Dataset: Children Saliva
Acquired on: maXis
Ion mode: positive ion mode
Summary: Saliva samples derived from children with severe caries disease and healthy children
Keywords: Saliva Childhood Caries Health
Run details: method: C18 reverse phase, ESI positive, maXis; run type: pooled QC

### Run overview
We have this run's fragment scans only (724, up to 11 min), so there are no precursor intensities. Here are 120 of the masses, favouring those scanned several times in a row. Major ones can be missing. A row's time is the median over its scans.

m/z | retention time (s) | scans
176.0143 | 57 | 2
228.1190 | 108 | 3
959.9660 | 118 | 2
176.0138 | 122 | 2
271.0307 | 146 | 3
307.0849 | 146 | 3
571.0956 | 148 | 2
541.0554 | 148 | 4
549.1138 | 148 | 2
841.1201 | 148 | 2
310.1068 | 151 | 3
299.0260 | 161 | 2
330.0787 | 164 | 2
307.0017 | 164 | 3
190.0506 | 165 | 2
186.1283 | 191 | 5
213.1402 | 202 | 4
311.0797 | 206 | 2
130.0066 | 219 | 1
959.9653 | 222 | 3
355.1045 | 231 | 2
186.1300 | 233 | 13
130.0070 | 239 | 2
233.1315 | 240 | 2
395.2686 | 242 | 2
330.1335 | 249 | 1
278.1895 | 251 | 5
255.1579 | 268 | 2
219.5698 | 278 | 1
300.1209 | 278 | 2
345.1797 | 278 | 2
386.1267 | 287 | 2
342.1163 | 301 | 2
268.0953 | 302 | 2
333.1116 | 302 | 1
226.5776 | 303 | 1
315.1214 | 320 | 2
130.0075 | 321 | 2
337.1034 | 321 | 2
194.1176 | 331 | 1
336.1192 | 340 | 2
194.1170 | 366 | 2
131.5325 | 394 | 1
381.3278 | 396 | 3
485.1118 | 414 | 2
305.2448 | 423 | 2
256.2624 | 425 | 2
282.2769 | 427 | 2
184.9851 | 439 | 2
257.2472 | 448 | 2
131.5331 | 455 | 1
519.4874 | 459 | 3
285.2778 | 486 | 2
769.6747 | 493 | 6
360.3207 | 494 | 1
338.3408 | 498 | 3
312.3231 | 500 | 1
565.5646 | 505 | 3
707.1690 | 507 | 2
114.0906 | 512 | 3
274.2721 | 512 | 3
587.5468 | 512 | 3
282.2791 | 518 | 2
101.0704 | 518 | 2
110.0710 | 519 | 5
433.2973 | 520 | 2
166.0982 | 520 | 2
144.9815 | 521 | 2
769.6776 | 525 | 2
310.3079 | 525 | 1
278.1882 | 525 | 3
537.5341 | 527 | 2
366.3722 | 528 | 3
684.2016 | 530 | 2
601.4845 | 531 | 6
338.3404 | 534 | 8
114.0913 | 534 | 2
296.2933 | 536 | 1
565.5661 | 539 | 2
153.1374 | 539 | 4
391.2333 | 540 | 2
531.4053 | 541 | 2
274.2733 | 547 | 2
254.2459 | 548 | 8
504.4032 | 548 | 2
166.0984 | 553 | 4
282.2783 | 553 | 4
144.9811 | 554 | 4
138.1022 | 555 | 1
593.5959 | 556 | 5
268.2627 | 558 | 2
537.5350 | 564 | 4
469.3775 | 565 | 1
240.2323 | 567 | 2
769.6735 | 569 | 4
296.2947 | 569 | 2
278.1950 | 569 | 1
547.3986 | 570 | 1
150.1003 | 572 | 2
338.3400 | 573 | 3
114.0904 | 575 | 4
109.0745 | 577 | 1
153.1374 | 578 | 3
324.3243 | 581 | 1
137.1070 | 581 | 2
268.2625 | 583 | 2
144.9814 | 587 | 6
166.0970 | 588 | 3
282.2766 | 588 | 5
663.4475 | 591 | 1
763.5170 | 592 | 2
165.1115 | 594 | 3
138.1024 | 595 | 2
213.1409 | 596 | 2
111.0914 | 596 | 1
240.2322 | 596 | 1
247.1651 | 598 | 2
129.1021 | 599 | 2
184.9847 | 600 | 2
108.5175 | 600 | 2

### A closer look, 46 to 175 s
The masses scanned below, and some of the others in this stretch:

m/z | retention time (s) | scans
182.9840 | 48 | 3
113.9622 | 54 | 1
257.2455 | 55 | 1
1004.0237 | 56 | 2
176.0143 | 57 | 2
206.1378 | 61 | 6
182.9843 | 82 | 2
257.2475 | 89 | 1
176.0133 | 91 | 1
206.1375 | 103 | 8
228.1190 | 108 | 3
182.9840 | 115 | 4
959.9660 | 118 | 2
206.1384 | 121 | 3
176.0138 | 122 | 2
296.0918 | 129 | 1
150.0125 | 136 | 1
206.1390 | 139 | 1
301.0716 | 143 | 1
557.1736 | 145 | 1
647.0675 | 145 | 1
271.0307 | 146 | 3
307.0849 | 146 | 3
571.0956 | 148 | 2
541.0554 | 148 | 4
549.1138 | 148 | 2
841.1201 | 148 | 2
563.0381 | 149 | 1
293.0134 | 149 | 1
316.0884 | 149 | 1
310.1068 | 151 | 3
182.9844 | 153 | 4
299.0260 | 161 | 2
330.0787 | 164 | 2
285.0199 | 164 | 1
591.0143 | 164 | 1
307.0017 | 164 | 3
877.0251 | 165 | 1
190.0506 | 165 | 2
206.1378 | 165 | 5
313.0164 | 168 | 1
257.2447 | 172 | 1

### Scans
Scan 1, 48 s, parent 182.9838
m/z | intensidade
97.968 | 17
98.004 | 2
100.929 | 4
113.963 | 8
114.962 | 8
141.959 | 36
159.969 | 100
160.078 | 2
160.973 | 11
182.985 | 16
Probably not a sample metabolite as such: iron adduct ion, FeC5H7N2O2+. Estimated probability 0.70.

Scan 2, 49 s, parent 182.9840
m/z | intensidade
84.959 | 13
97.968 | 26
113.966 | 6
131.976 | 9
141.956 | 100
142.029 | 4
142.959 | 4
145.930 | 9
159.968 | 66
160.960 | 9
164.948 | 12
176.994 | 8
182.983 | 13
Likely inorganic or metal-containing ion. Estimated probability 0.80.

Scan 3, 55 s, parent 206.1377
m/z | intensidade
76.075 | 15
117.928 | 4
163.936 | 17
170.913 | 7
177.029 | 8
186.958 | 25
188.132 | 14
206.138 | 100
Ion formula probably C9H20NO4+. A better scan would help confirm this.

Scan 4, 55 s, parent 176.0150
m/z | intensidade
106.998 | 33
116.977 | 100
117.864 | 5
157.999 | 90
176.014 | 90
Likely inorganic or metal-containing ion. A better scan would help confirm this. Estimated probability 0.72.

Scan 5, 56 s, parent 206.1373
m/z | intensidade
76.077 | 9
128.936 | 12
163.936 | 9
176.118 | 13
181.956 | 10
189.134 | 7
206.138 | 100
Ion formula probably C9H20NO4+. A better scan would help confirm this.

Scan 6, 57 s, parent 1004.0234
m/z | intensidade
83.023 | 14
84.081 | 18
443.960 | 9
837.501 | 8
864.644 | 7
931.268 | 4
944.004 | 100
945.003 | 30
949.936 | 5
Neutral losses: C2H4O2 to 944.004. By mass alone: 84.081 C5H10N+, 83.023 C3H3N2O+. Often a marker: 84.081 (lysine or pipecolate immonium); isomers are possible.

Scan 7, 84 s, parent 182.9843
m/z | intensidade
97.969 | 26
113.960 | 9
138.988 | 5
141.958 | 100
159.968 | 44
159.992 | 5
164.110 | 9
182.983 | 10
Likely inorganic or metal-containing ion. Estimated probability 0.80.

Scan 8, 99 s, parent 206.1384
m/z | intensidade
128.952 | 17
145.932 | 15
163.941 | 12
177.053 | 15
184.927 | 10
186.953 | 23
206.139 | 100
Ion formula probably C9H20NO4+. A better scan would help confirm this.

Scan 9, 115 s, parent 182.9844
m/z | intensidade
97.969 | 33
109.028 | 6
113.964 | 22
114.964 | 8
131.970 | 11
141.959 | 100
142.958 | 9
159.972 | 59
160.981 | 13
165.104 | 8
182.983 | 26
Likely inorganic or metal-containing ion. Estimated probability 0.80.

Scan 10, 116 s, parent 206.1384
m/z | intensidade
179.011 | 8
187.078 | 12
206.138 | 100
Ion formula probably C9H20NO4+. A better scan would help confirm this.

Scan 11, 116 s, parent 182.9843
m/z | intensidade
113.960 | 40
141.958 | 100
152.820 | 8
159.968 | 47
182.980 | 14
Likely inorganic or metal-containing ion. Estimated probability 0.80.

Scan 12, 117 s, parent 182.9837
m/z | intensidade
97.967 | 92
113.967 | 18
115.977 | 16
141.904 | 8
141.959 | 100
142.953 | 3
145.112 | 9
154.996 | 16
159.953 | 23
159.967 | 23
Likely inorganic or metal-containing ion. Estimated probability 0.80.

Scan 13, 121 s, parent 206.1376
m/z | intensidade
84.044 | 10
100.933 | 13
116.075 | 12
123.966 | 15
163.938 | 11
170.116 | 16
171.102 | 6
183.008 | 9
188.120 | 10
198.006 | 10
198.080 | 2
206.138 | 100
The ion is C9H20NO4+. A better scan would help confirm this.

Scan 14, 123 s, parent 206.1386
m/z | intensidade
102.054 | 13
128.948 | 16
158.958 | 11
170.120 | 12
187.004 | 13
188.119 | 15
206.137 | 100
Ion formula probably C9H20NO4+.

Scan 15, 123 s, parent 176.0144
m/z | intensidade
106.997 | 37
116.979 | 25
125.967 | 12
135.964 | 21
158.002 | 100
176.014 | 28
Probably not a sample metabolite as such: iron adduct ion, FeC5H12O3+. A better scan would help confirm this. Estimated probability 0.66.

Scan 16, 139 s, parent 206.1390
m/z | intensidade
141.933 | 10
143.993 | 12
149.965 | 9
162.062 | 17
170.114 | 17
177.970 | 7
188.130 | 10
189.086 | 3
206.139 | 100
Ion formula probably C9H20NO4+.

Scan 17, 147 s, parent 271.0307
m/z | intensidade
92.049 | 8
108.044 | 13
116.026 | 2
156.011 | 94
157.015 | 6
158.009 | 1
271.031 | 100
Putatively sulfamethizole (C9H10N4O2S2, [M+H]+): S(=O)(=O)(Nc1nnc(C)s1)c1ccc(N)cc1 No standard was run, so an isomer is possible. Class: Benzenoids / Benzene and substituted derivatives.
Annotated peaks:
- 271.031: precursor
- 158.009: C6H8NS2+
- 156.011: C6H6NO2S+ (piece *S(=O)(=O)c1ccc(N)cc1)
- 108.044: C6H6NO+
- 92.049: C6H6N+ (piece *c1ccc(N)cc1)

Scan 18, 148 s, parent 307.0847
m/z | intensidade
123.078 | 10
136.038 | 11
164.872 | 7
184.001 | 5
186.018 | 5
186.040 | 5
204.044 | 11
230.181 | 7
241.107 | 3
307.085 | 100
Likely formula C13H14N4O3S ([M+H]+, ion C13H15N4O3S+). Estimated probability 0.91. Class: Benzene and substituted derivatives. A better scan would help confirm this.
Chance of each structure for C13H14N4O3S [M+H]+:
- Cc1cc(C)nc(NS(=O)(=O)c2ccc(NC=O)cc2)n1, p=0.40
- formylsulfamethin, Cc1cc(NS(=O)(=O)c2ccc(NC=O)cc2)nc(C)n1, p=0.06
- C=Nc1ccc(S(=O)(=O)Nc2nc(C)cc(C)n2)cc1O (in silico), p=0.03
- none of these, p=0.51
Annotated peaks:
- 307.085: precursor
- 241.107: C13H13N4O+
- 204.044: C6H10N3O3S+
- 136.038: C5H4N4O+•
- 123.078: C6H9N3+•

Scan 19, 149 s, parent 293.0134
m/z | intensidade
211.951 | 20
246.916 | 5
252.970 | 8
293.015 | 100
Comes out with scan 17, and the two masses fit one molecule, C9H10N4O2S2, as [M+H]+ there and [M+Na]+ here. That would make the ion C9H10N4NaO2S2+.

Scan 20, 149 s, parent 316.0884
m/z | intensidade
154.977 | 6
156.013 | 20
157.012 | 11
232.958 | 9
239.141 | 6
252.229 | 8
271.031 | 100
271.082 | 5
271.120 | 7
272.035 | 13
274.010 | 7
Neutral losses: C2H7N to 271.031.

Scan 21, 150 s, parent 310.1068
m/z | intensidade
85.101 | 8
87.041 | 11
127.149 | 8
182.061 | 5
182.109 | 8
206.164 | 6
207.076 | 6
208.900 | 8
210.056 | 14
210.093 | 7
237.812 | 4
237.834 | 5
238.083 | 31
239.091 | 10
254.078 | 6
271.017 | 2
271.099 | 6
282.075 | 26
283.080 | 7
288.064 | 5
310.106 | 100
Neutral losses: C2H4 to 282.075. By mass alone: 127.149 C9H19+, 85.101 C6H13+.

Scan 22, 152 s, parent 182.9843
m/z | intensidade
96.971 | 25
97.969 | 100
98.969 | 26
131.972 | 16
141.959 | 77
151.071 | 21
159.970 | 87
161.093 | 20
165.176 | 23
Likely inorganic or metal-containing ion. Estimated probability 0.80.

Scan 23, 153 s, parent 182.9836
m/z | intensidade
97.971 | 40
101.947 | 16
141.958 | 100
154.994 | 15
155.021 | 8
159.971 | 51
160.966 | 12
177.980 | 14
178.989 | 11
Likely inorganic or metal-containing ion. Estimated probability 0.80.

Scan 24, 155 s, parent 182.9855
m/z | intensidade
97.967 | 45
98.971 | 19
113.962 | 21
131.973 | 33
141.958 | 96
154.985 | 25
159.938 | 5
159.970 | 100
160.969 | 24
Likely inorganic or metal-containing ion. Estimated probability 0.80.

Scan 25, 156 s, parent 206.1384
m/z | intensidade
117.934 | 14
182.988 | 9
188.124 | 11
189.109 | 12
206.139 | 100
Ion formula probably C9H20NO4+.

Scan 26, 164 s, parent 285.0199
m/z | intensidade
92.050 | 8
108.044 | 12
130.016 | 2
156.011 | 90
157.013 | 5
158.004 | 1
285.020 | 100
[M+H]+ of C10H9ClN4O2S: Sulfachloropyridazine, Nc1ccc(S(=O)(=O)Nc2ccc(Cl)nn2)cc1. Estimated probability 0.91. Class: Benzene and substituted derivatives.
Chance of each structure for C10H9ClN4O2S [M+H]+:
- Sulfachloropyridazine, Nc1ccc(S(=O)(=O)Nc2ccc(Cl)nn2)cc1, p=0.91
- Sulfaclozine, Nc1ccc(S(=O)(=O)Nc2cncc(Cl)n2)cc1, p=0.04
- none of these, p=0.05
Annotated peaks:
- 285.020: precursor
- 156.011: C6H6NO2S+ (piece *S(=O)(=O)c1ccc(N)cc1)
- 108.044: C6H6NO+
- 92.050: C6H6N+ (piece *c1ccc(N)cc1)

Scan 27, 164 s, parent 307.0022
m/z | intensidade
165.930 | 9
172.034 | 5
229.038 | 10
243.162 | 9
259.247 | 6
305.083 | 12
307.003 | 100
Appears at about the same time as scan 26, and together they fit one molecule, C10H9ClN4O2S, as [M+H]+ there and [M+Na]+ here. The ion is then C10H9ClN4NaO2S+.

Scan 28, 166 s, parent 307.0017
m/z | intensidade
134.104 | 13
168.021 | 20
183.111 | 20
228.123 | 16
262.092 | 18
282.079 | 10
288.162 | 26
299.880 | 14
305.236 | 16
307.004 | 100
Appears at about the same time as scan 26, and the two masses fit one molecule, C10H9ClN4O2S, as [M+H]+ there and [M+Na]+ here. So this ion is probably C10H9ClN4NaO2S+.

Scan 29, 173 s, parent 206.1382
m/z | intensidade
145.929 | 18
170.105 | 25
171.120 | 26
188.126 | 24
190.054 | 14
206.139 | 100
Ion formula probably C9H20NO4+.

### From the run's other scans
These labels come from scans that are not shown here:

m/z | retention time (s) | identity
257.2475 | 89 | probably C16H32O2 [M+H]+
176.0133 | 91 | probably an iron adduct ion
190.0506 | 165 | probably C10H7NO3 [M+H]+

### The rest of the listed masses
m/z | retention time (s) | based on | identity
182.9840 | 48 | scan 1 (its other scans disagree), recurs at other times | probably an iron adduct ion (perhaps background, or a peak's tail)
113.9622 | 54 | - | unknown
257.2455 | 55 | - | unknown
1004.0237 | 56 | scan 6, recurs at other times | unknown (perhaps background, or a peak's tail)
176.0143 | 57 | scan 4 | probably an inorganic or metal-containing ion
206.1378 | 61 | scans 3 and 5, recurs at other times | tentatively C9H20NO4+ (perhaps background, or a peak's tail)
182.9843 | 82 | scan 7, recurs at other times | probably an inorganic or metal-containing ion (perhaps background, or a peak's tail)
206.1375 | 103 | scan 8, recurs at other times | tentatively C9H20NO4+ (perhaps background, or a peak's tail)
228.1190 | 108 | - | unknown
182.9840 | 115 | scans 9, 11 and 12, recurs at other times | probably an inorganic or metal-containing ion (perhaps background, or a peak's tail)
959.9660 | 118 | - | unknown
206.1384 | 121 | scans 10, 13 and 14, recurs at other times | tentatively C9H20NO4+ (perhaps background, or a peak's tail)
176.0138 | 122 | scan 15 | probably an iron adduct ion
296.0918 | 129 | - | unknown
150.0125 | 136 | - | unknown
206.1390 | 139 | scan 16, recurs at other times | tentatively C9H20NO4+ (perhaps background, or a peak's tail)
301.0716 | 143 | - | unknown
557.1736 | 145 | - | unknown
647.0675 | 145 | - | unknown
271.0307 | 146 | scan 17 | putatively sulfamethizole, C9H10N4O2S2 [M+H]+, often an added standard
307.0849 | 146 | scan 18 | probably C13H14N4O3S [M+H]+
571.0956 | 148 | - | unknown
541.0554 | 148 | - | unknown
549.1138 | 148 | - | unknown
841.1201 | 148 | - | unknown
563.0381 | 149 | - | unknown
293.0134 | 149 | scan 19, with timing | probably [M+Na]+ of the molecule that gives 271.0307 (putatively sulfamethizole), often an added standard
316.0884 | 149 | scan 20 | unknown
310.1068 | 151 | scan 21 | unknown
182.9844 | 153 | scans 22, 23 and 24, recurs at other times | probably an inorganic or metal-containing ion (perhaps background, or a peak's tail)
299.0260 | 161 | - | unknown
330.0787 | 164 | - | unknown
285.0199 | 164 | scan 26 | Sulfachloropyridazine, C10H9ClN4O2S [M+H]+, often an added standard
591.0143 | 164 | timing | probably [2M+Na]+ of the molecule that gives 285.0199 (Sulfachloropyridazine), often an added standard
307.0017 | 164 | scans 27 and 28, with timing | probably [M+Na]+ of the molecule that gives 285.0199 (Sulfachloropyridazine), often an added standard
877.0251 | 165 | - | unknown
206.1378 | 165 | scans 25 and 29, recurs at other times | tentatively C9H20NO4+ (perhaps background, or a peak's tail)
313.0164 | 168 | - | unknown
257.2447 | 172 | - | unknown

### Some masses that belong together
- At 146 s, 2 masses probably come from one molecule, putatively sulfamethizole (C9H10N4O2S2), often an added standard: 271.0307 [M+H]+ and 293.0134 [M+Na]+.
- At 164 s, 3 masses probably come from one molecule, Sulfachloropyridazine (C10H9ClN4O2S), often an added standard: 285.0199 [M+H]+, 307.0017 [M+Na]+ and 591.0143 [2M+Na]+.